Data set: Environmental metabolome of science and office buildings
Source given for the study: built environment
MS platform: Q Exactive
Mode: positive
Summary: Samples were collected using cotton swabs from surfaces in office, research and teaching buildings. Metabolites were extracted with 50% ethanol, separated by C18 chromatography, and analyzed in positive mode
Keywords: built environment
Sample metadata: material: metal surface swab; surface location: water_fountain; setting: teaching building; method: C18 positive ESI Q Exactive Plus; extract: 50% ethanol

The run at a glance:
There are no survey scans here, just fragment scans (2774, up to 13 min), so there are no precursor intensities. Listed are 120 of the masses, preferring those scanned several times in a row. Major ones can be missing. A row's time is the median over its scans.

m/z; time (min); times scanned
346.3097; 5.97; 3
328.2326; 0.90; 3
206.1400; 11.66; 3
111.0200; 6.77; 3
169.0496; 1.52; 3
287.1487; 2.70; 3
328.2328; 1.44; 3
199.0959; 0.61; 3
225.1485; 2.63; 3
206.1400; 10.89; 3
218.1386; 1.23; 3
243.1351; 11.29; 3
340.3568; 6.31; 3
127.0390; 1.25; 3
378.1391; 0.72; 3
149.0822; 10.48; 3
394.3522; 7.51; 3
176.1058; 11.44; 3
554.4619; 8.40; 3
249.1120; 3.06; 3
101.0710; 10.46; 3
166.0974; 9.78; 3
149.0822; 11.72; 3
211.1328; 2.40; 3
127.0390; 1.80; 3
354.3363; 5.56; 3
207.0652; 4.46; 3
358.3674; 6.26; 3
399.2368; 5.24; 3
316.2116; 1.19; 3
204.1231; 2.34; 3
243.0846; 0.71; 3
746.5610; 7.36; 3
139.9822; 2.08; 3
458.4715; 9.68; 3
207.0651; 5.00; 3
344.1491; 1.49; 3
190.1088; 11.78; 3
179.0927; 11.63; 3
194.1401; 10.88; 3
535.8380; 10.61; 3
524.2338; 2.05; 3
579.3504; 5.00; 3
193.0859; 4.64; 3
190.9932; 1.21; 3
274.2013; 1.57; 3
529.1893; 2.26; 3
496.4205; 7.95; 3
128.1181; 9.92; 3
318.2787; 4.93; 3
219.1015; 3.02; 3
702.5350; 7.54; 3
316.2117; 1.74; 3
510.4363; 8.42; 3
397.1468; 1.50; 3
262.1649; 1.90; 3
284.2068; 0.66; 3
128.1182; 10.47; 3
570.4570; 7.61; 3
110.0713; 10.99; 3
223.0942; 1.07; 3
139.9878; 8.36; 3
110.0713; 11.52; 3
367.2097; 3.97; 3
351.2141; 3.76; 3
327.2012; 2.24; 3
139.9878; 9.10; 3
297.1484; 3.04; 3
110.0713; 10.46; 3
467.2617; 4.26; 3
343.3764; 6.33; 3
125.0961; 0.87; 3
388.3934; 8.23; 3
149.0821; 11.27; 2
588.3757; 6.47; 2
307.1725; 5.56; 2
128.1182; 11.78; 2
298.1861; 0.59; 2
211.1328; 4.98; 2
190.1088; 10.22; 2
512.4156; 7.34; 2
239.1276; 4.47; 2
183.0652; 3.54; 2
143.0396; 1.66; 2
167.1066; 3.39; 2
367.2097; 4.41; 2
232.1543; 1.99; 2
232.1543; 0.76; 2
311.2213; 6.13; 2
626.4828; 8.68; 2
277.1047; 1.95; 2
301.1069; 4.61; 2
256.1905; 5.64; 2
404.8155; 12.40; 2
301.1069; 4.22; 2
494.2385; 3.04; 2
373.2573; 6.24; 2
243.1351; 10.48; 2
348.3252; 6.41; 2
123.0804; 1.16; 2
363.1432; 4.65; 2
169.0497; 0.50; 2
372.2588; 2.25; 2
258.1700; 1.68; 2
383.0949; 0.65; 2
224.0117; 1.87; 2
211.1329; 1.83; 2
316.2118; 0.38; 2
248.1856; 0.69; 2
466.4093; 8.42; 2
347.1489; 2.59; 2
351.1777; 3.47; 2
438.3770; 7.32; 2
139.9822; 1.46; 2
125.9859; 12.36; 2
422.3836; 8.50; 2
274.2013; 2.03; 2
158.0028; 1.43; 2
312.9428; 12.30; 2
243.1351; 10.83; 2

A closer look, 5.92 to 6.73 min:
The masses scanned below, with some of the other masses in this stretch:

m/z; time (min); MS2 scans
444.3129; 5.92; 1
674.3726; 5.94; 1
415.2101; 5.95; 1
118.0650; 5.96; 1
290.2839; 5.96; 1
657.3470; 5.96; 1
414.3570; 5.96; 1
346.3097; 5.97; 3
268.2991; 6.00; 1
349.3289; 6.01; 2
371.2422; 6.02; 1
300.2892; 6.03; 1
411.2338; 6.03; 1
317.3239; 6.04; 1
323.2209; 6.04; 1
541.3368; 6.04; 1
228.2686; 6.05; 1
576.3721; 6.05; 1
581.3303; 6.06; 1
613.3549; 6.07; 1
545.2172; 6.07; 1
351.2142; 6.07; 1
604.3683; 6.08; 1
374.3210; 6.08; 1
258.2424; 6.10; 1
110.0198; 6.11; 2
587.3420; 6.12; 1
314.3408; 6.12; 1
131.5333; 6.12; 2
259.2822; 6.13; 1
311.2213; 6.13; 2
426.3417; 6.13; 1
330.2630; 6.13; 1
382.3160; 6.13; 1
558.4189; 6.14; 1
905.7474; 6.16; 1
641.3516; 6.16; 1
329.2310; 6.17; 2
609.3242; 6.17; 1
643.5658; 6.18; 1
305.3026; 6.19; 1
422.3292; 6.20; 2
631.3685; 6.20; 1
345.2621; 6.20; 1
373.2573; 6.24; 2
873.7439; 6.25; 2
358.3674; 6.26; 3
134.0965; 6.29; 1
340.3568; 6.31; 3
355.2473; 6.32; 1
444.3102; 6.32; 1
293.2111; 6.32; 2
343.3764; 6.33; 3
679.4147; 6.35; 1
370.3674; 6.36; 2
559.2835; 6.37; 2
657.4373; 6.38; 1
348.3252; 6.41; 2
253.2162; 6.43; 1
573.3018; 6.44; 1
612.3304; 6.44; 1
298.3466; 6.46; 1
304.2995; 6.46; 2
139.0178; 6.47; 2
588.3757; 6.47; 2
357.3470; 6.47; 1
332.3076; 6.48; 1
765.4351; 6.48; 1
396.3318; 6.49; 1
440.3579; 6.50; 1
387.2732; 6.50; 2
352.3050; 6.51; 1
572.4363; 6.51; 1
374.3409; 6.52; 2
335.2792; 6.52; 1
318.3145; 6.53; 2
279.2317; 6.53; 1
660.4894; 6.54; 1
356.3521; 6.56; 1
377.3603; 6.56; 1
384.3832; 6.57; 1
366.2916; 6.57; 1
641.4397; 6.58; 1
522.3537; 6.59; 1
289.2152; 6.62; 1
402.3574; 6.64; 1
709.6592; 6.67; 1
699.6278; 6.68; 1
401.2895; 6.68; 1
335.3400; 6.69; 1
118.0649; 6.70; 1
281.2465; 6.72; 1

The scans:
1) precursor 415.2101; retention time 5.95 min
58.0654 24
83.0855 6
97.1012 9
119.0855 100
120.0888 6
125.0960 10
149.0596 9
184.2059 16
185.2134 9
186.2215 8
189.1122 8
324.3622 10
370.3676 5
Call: Tentative composition C24H31O6+. This ion alone may not settle the call.
Fragment ions: 83.0855 = C6H11+; 97.1012 = C7H13+; 119.0855 = C9H11+; 125.0960 = C8H13O+; 149.0596 = C9H9O2+; 189.1122 = C9H17O4+

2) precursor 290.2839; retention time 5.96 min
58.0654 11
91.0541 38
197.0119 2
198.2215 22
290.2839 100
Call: Composition C20H36N+; not identified further. Likely class: Benzene and substituted derivatives.
Fragment ions: 58.0654 = C3H8N+; 91.0541 = C7H7+; 198.2215 = C13H28N+ loss of C7H8; 290.2839 = precursor

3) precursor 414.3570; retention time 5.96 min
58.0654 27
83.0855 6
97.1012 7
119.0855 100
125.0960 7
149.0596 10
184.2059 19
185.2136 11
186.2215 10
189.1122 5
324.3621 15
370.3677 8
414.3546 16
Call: Tentative composition C24H48NO4+.
Fragment ions: 58.0654 = C3H8N+; 83.0855 = C6H11+; 97.1012 = C7H13+; 119.0855 = C9H11+; 125.0960 = C8H13O+; 149.0596 = C9H9O2+; 184.2059 = C12H26N+; 186.2215 = C12H28N+; 189.1122 = C9H17O4+; 324.3621 = C22H46N+ loss of C2H2O4; 370.3677 = C23H48NO2+ loss of CO2; 414.3546 = precursor

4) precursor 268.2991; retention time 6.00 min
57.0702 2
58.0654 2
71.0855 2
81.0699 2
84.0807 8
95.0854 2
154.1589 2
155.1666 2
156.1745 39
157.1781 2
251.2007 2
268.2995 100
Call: Composition C18H38N+; not identified further.
Candidates for C18H38N [M]+, with the chance of each: dimethyl-[(E)-oct-1-enyl]-octylazanium, CCCCCCC=C[N+](C)(C)CCCCCCCC: 28%; none of these: 72%
Fragment ions: 57.0702 = C4H9+; 58.0654 = C3H8N+; 71.0855 = C5H11+; 81.0699 = C6H9+; 84.0807 = C5H10N+; 95.0854 = C7H11+; 154.1589 = C10H20N+; 156.1745 = C10H22N+; 268.2995 = precursor

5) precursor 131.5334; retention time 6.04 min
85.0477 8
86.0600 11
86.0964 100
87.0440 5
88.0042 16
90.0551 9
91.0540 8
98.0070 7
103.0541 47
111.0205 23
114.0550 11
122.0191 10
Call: No formula scored well. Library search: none.

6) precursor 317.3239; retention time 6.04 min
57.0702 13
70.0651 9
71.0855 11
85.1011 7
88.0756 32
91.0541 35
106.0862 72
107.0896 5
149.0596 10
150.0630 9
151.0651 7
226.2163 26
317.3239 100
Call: By mass alone: 106.0862 C4H12NO2+, 91.0541 C7H7+, 88.0756 C4H10NO+, 85.1011 C6H13+, 71.0855 C5H11+, 70.0651 C4H8N+, 57.0702 C4H9+. Often a marker: 91.0541 (benzyl or tropylium); isomers are possible. No formula scored well. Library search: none.

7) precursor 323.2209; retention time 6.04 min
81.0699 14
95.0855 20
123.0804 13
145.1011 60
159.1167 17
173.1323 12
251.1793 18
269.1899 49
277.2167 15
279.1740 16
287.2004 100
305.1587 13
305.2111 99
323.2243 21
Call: Composition C19H31O4+; not identified further.
Fragment ions: 81.0699 = C6H9+; 95.0855 = C7H11+; 123.0804 = C8H11O+; 145.1011 = C11H13+; 159.1167 = C12H15+; 173.1323 = C13H17+; 251.1793 = C19H23+; 269.1899 = C19H25O+ loss of 3 H2O; 277.2167 = C18H29O2+ loss of CH2O2; 287.2004 = C19H27O2+ loss of 2 H2O; 305.2111 = C19H29O3+ loss of H2O; 323.2243 = precursor

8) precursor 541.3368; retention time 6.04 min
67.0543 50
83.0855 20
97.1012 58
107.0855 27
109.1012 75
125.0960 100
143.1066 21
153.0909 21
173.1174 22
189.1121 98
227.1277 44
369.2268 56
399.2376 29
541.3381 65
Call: Tentative composition C29H49O9+. A better scan would help confirm this.
Fragment ions: 67.0543 = C5H7+; 83.0855 = C6H11+; 97.1012 = C7H13+; 107.0855 = C8H11+; 109.1012 = C8H13+; 125.0960 = C8H13O+; 143.1066 = C8H15O2+; 153.0909 = C9H13O2+; 173.1174 = C9H17O3+; 189.1121 = C9H17O4+; 227.1277 = C12H19O4+; 369.2268 = C20H33O6+; 399.2376 = C21H35O7+; 541.3381 = precursor

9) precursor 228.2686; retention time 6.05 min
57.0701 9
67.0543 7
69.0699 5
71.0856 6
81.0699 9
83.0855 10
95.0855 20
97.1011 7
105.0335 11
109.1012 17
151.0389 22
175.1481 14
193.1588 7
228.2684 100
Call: Tentative composition C15H34N+.

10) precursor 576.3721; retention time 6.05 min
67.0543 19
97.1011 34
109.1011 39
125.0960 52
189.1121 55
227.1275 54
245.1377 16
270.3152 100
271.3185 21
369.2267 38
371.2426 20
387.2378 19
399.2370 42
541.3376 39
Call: Composition C29H54NO10+; not identified further.
Fragment ions: 67.0543 = C5H7+; 97.1011 = C7H13+; 109.1011 = C8H13+; 125.0960 = C8H13O+; 189.1121 = C9H17O4+; 227.1275 = C12H19O4+; 245.1377 = C12H21O5+; 270.3152 = C18H40N+; 369.2267 = C20H33O6+; 371.2426 = C20H35O6+; 387.2378 = C20H35O7+; 399.2370 = C21H35O7+; 541.3376 = C29H49O9+ loss of H2O + NH3

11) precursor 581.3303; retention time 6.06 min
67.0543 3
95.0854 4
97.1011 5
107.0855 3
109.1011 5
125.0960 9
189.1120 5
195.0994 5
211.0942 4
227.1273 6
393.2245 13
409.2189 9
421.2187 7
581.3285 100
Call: Tentative composition C29H50NaO10+.
Fragment ions: 67.0543 = C5H7+; 95.0854 = C7H11+; 97.1011 = C7H13+; 107.0855 = C8H11+; 109.1011 = C8H13+; 125.0960 = C8H13O+; 189.1120 = C9H17O4+; 195.0994 = C9H16NaO3+; 211.0942 = C9H16NaO4+; 227.1273 = C12H19O4+; 393.2245 = C20H34NaO6+; 409.2189 = C20H34NaO7+; 421.2187 = C21H34NaO7+; 581.3285 = precursor

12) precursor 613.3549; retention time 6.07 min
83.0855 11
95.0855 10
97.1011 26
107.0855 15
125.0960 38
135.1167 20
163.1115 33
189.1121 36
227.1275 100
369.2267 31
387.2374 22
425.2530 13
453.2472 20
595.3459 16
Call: By mass alone: 163.1115 C11H15O+, 135.1167 C10H15+, 125.0960 C8H13O+, 107.0855 C8H11+, 97.1011 C7H13+, 95.0855 C7H11+, 83.0855 C6H11+. Tentative formulas, best first: C30H54NaO11+ 0.17. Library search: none.

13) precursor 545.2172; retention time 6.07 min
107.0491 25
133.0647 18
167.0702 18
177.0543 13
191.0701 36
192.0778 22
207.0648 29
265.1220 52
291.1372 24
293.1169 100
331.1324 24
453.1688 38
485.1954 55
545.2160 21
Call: Composition C32H33O8+; not identified further.
Fragment ions: 107.0491 = C7H7O+; 133.0647 = C9H9O+; 167.0702 = C9H11O3+; 177.0543 = C10H9O3+; 191.0701 = C11H11O3+; 192.0778 = C11H12O3+•; 207.0648 = C11H11O4+; 265.1220 = C18H17O2+; 291.1372 = C20H19O2+; 293.1169 = C19H17O3+; 331.1324 = C22H19O3+; 453.1688 = C29H25O5+ loss of C3H8O3; 485.1954 = C30H29O6+ loss of C2H4O2; 545.2160 = precursor

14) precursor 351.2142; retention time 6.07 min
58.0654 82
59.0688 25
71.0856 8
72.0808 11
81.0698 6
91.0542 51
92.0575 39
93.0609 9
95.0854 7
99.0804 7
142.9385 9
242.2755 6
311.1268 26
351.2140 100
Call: Tentative composition C18H32NaO5+. A better scan would help confirm this.

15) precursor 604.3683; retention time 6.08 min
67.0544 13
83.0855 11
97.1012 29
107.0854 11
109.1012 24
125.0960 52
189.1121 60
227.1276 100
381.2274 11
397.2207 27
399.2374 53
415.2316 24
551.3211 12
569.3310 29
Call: Tentative composition C30H54NO11+.
Fragment ions: 67.0544 = C5H7+; 83.0855 = C6H11+; 97.1012 = C7H13+; 107.0854 = C8H11+; 109.1012 = C8H13+; 125.0960 = C8H13O+; 189.1121 = C9H17O4+; 227.1276 = C12H19O4+; 381.2274 = C21H33O6+; 397.2207 = C21H33O7+; 399.2374 = C21H35O7+; 415.2316 = C21H35O8+; 551.3211 = C30H47O9+ loss of 2 H2O + NH3; 569.3310 = C30H49O10+ loss of H2O + NH3

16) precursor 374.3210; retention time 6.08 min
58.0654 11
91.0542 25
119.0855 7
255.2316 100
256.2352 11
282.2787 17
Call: By mass alone: 119.0855 C9H11+, 91.0542 C7H7+, 58.0654 C3H8N+. Often a marker: 91.0542 (benzyl or tropylium); isomers are possible. No formula scored well. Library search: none.

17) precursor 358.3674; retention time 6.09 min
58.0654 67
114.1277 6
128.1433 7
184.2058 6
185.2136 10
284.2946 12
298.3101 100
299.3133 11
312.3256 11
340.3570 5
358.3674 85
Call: Composition C22H48NO2+; not identified further.
Fragment ions: 58.0654 = C3H8N+; 114.1277 = C7H16N+; 128.1433 = C8H18N+; 184.2058 = C12H26N+; 284.2946 = C18H38NO+ loss of C4H10O; 298.3101 = C19H40NO+ loss of C3H8O; 312.3256 = C20H42NO+ loss of C2H6O; 340.3570 = C22H46NO+ loss of H2O; 358.3674 = precursor

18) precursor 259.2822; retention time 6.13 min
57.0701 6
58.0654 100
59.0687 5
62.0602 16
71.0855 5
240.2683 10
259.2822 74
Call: By mass alone: 58.0654 C3H8N+, 57.0701 C4H9+. No formula scored well. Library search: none.

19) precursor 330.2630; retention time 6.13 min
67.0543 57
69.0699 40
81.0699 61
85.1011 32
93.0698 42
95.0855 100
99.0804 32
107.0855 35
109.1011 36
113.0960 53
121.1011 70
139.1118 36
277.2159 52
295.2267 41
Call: Tentatively CCCCCC1OC1CC1OC1CCCCCCCC(=O)O or a related isomer (C18H32O4, [M+NH4]+).
Candidates for C18H32O4 [M+NH4]+, with the chance of each: CCCCCC1OC1CC1OC1CCCCCCCC(=O)O: 41%; none of these: 59%
Fragment ions: 67.0543 = C5H7+; 69.0699 = C5H9+; 81.0699 = C6H9+; 85.1011 = C6H13+; 93.0698 = C7H9+; 95.0855 = C7H11+; 99.0804 = C6H11O+; 107.0855 = C8H11+; 109.1011 = C8H13+; 113.0960 = C7H13O+; 121.1011 = C9H13+; 139.1118 = C9H15O+; 277.2159 = C18H29O2+ loss of 2 H2O + NH3; 295.2267 = C18H31O3+ loss of H2O + NH3

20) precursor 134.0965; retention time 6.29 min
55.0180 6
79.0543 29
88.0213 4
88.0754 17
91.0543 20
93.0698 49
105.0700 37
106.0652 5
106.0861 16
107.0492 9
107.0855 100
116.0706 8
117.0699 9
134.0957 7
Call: Composition C9H12N+; not identified further.
Fragment ions: 79.0543 = C6H7+ loss of C3H5N; 91.0543 = C7H7+ loss of C2H5N; 93.0698 = C7H9+ loss of C2H3N; 105.0700 = C8H9+ loss of CH3N; 106.0652 = C7H8N+ loss of C2H4; 107.0855 = C8H11+ loss of HCN; 117.0699 = C9H9+ loss of NH3; 134.0957 = precursor

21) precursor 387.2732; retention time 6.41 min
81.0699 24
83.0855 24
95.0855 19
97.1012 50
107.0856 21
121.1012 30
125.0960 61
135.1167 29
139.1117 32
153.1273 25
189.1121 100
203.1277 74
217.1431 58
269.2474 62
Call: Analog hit: 16-hydroxypalmitic acid | O=C(O)CCCCCCCCCCCCCCCO | [M+H-H2O]+ | delta +132.0423 | +C5H8O4. Ion formula C21H39O6+. The scaffold is a hypothesis.
Fragment ions: 81.0699 = C6H9+; 83.0855 = C6H11+; 95.0855 = C7H11+; 97.1012 = C7H13+; 107.0856 = C8H11+; 121.1012 = C9H13+; 125.0960 = C8H13O+; 135.1167 = C10H15+; 139.1117 = C9H15O+; 153.1273 = C10H17O+; 189.1121 = C9H17O4+; 203.1277 = C10H19O4+; 217.1431 = C11H21O4+

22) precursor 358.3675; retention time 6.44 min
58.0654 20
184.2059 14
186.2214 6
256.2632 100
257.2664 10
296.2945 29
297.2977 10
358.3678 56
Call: C22H48NO2+; most likely C22H48NO2 as [M]+. No structure assigned.
Fragment ions: 58.0654 = C3H8N+; 184.2059 = C12H26N+; 186.2214 = C12H28N+; 256.2632 = C16H34NO+; 296.2945 = C19H38NO+; 358.3678 = precursor

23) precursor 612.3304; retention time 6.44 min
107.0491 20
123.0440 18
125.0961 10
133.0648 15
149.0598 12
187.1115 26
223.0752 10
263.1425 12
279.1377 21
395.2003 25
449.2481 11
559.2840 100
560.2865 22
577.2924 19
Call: C38H46NO6+; most likely C38H42O6 as [M+NH4]+. No structure assigned.
Fragment ions: 107.0491 = C7H7O+; 123.0440 = C7H7O2+; 125.0961 = C8H13O+; 133.0648 = C9H9O+; 149.0598 = C9H9O2+; 187.1115 = C13H15O+; 223.0752 = C15H11O2+; 263.1425 = C19H19O+; 279.1377 = C19H19O2+; 395.2003 = C28H27O2+; 449.2481 = C32H33O2+; 559.2840 = C38H39O4+ loss of 2 H2O + NH3; 577.2924 = C38H41O5+ loss of H2O + NH3

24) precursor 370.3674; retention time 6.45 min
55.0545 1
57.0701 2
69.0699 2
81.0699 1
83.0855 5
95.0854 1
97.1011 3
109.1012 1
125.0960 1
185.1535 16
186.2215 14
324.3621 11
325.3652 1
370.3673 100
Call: Tentative composition C23H48NO2+.
Fragment ions: 55.0545 = C4H7+; 57.0701 = C4H9+; 69.0699 = C5H9+; 81.0699 = C6H9+; 83.0855 = C6H11+; 95.0854 = C7H11+; 97.1011 = C7H13+; 109.1012 = C8H13+; 125.0960 = C8H13O+; 185.1535 = C11H21O2+; 186.2215 = C12H28N+; 324.3621 = C22H46N+ loss of CH2O2; 370.3673 = precursor

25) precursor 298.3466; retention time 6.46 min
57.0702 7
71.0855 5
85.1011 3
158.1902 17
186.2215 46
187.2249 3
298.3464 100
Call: C20H44N+; most likely C20H44N as [M]+. No structure assigned. Likely class: Organonitrogen compounds.
Candidates for C20H44N [M]+, with the chance of each: Octyl-decyl-dimethylammonium, CCCCCCCCCC[N+](C)(C)CCCCCCCC: 49%; none of these: 51%
Fragment ions: 57.0702 = C4H9+; 71.0855 = C5H11+; 85.1011 = C6H13+; 158.1902 = C10H24N+; 186.2215 = C12H28N+; 298.3464 = precursor

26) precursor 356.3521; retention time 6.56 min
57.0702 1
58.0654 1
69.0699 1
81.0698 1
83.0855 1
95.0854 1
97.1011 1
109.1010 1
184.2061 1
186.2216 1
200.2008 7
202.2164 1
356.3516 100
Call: Tentative composition C22H46NO2+.
Fragment ions: 57.0702 = C4H9+; 58.0654 = C3H8N+; 69.0699 = C5H9+; 81.0698 = C6H9+; 83.0855 = C6H11+; 95.0854 = C7H11+; 97.1011 = C7H13+; 109.1010 = C8H13+; 184.2061 = C12H26N+; 186.2216 = C12H28N+; 200.2008 = C12H26NO+; 202.2164 = C12H28NO+; 356.3516 = precursor

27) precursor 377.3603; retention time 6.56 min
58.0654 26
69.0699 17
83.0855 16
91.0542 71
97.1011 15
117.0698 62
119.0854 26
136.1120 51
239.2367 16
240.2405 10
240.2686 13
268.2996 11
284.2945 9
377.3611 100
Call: Tentative composition C25H46NO+. What was isolated is the M+1 isotope of that ion.

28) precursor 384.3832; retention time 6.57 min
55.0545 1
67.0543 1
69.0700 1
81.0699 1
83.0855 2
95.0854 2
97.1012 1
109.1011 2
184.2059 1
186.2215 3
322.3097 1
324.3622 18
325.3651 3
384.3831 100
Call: Tentative composition C24H50NO2+.
Fragment ions: 55.0545 = C4H7+; 67.0543 = C5H7+; 69.0700 = C5H9+; 81.0699 = C6H9+; 83.0855 = C6H11+; 95.0854 = C7H11+; 97.1012 = C7H13+; 109.1011 = C8H13+; 184.2059 = C12H26N+; 186.2215 = C12H28N+; 322.3097 = C21H40NO+; 324.3622 = C22H46N+ loss of C2H4O2; 384.3831 = precursor

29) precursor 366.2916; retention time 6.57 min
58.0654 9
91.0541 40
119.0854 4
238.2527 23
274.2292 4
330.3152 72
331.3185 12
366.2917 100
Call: C23H41ClN+; most likely C23H40ClN as [M+H]+. No structure assigned. Likely class: Benzene and substituted derivatives.
Fragment ions: 58.0654 = C3H8N+; 91.0541 = C7H7+; 119.0854 = C9H11+; 238.2527 = C16H32N+; 274.2292 = C16H33ClN+ loss of C7H8; 330.3152 = C23H40N+ loss of HCl; 366.2917 = precursor

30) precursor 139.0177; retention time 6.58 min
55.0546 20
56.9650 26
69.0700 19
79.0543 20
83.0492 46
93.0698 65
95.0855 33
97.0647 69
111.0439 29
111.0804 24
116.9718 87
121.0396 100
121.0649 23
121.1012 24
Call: By mass alone: 55.0546 C4H7+. No formula scored well. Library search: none.

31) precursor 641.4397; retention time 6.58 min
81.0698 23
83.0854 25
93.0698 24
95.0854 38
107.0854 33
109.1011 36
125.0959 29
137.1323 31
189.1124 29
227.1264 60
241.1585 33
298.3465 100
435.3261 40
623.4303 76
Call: Precursor loses H2O to 623.4303. By mass alone: 137.1323 C10H17+, 125.0959 C8H13O+, 109.1011 C8H13+, 107.0854 C8H11+, 95.0854 C7H11+, 93.0698 C7H9+, 83.0854 C6H11+, 81.0698 C6H9+. Tentative formulas, best first: C33H62N4O6P+ 0.13. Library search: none.

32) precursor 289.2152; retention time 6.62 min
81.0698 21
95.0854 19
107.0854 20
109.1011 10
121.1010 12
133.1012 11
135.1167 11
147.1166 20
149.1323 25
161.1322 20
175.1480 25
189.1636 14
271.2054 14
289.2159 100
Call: Composition C19H29O2+; not identified further.
Fragment ions: 81.0698 = C6H9+; 95.0854 = C7H11+; 107.0854 = C8H11+; 109.1011 = C8H13+; 121.1010 = C9H13+; 133.1012 = C10H13+; 135.1167 = C10H15+; 147.1166 = C11H15+; 149.1323 = C11H17+; 161.1322 = C12H17+; 175.1480 = C13H19+; 189.1636 = C14H21+; 271.2054 = C19H27O+ loss of H2O; 289.2159 = precursor

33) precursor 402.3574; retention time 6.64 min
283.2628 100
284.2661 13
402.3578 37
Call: Tentatively 2-hexadecanoyloxyethyl-bis(2-hydroxyethyl)-methylazanium, CCCCCCCCCCCCCCCC(=O)OCC[N+](C)(CCO)CCO or a related isomer (C23H48NO4, [M]+).
Fragment ions: 283.2628 = C18H35O2+; 402.3578 = precursor

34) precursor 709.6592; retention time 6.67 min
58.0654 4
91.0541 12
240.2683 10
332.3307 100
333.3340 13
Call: Tentative formulas, best first: C47H85N2O2+ 0.70. Assuming C47H85N2O2+: fragments: 332.3307 C23H42N+, 240.2683 C16H34N+, 91.0541 C7H7+, 58.0654 C3H8N+. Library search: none.

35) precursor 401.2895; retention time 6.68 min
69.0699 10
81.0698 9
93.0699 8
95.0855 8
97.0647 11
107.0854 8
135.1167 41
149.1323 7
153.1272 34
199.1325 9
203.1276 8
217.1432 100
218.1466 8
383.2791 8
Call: C22H41O6+; most likely C22H40O6 as [M+H]+. No structure assigned. Likely class: Fatty Acyls.
Fragment ions: 69.0699 = C5H9+; 81.0698 = C6H9+; 93.0699 = C7H9+; 95.0855 = C7H11+; 97.0647 = C6H9O+; 107.0854 = C8H11+; 135.1167 = C10H15+; 149.1323 = C11H17+; 153.1272 = C10H17O+; 199.1325 = C11H19O3+; 203.1276 = C10H19O4+; 217.1432 = C11H21O4+; 383.2791 = C22H39O5+ loss of H2O

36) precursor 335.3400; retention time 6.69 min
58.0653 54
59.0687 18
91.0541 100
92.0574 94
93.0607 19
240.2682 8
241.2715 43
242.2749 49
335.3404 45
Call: By mass alone: 91.0541 C7H7+, 58.0653 C3H8N+. Often a marker: 91.0541 (benzyl or tropylium); isomers are possible. No formula scored well. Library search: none.

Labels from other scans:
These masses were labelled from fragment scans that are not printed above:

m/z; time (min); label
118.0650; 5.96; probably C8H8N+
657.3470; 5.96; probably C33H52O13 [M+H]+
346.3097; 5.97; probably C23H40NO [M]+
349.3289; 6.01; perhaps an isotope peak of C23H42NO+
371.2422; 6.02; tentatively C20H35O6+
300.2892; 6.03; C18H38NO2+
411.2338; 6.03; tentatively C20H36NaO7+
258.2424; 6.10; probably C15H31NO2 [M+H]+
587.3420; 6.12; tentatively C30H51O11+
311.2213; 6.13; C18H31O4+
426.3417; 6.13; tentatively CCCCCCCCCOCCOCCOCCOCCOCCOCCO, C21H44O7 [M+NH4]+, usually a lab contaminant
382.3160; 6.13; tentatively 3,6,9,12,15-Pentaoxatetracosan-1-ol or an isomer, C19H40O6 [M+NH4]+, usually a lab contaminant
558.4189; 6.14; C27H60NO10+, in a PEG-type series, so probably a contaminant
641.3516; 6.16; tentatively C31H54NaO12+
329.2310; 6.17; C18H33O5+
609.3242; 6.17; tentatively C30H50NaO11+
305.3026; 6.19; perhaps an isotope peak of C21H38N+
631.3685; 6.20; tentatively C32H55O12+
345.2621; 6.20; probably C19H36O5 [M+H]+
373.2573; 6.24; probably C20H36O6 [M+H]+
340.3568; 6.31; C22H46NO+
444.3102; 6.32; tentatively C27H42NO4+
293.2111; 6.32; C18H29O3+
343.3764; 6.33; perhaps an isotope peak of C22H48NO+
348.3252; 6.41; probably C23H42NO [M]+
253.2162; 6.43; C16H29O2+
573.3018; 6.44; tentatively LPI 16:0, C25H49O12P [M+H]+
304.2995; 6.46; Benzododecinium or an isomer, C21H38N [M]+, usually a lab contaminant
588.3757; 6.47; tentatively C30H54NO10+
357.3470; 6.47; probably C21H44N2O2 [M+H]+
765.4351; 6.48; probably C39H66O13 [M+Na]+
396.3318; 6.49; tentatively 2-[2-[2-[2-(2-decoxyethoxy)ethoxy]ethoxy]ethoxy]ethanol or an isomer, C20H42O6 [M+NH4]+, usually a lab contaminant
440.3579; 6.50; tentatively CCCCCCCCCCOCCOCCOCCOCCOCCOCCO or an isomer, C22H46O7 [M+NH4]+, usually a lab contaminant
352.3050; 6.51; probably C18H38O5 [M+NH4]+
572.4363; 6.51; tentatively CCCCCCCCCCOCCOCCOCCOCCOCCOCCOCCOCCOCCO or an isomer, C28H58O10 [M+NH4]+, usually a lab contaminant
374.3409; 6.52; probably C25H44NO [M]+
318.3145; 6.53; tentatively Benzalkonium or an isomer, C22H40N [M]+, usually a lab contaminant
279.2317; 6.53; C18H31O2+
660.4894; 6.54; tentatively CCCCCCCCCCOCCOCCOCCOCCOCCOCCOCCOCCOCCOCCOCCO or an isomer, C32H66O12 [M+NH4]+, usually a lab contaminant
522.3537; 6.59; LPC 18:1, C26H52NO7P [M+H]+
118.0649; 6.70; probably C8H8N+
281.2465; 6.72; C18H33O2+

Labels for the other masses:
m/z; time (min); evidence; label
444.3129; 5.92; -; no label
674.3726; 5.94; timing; probably [M+NH4]+ of the molecule that gives 657.3470 (C33H52O13)
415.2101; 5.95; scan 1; tentatively C24H31O6+
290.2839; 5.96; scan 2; C20H36N+
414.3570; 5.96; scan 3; tentatively C24H48NO4+
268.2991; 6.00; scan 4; C18H38N+
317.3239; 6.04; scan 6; no label
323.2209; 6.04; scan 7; C19H31O4+
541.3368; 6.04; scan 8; tentatively C29H49O9+
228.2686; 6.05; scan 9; tentatively C15H34N+
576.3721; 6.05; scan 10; C29H54NO10+
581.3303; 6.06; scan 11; tentatively C29H50NaO10+
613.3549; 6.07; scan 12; no label
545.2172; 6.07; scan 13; C32H33O8+
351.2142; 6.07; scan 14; tentatively C18H32NaO5+
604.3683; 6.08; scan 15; tentatively C30H54NO11+
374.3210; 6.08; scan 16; no label
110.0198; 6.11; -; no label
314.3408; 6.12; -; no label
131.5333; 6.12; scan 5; no label
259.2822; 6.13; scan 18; no label
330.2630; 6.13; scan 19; tentatively CCCCCC1OC1CC1OC1CCCCCCCC(=O)O or an isomer, C18H32O4 [M+NH4]+
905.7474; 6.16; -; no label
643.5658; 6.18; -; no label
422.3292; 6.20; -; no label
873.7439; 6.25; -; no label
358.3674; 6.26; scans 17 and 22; probably C22H48NO2 [M]+
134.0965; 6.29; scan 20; C9H12N+
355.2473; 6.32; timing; probably [M+H-H2O]+ of the molecule that gives 373.2573 (C20H36O6)
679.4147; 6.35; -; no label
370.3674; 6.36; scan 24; tentatively C23H48NO2+
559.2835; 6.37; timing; probably [M+H-2H2O]+ of the molecule that gives 612.3304 (C38H42O6)
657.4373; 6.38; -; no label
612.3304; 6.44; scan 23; probably C38H42O6 [M+NH4]+
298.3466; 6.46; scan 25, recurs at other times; probably C20H44N [M]+ (perhaps background, or a peak's tail)
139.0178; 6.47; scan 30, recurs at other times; no label (perhaps background, or a peak's tail)
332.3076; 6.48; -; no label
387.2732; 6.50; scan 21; C21H39O6+
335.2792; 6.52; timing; probably [M+H]+ of the molecule that gives 352.3050 (C18H38O5)
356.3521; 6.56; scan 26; tentatively C22H46NO2+
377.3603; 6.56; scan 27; perhaps an isotope peak of C25H46NO+
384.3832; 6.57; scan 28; tentatively C24H50NO2+
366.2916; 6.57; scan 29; probably C23H40ClN [M+H]+
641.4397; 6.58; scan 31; no label
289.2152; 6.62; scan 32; C19H29O2+
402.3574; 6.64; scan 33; tentatively 2-hexadecanoyloxyethyl-bis(2-hydroxyethyl)-methylazanium or an isomer, C23H48NO4 [M]+, usually a lab contaminant
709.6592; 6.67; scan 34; no label
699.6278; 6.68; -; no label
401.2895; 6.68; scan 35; probably C22H40O6 [M+H]+
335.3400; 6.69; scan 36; no label

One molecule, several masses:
- At 5.96 min, 2 masses probably come from one molecule, C33H52O13: 657.3470 [M+H]+ and 674.3726 [M+NH4]+.
- At 6.24 min, 2 masses probably come from one molecule, C20H36O6: 373.2573 [M+H]+ and 355.2473 [M+H-H2O]+.
- At 6.44 min, 2 masses probably come from one molecule, C38H42O6: 612.3304 [M+NH4]+ and 559.2835 [M+H-2H2O]+.
- At 6.51 min, 2 masses probably come from one molecule, C18H38O5: 352.3050 [M+NH4]+ and 335.2792 [M+H]+.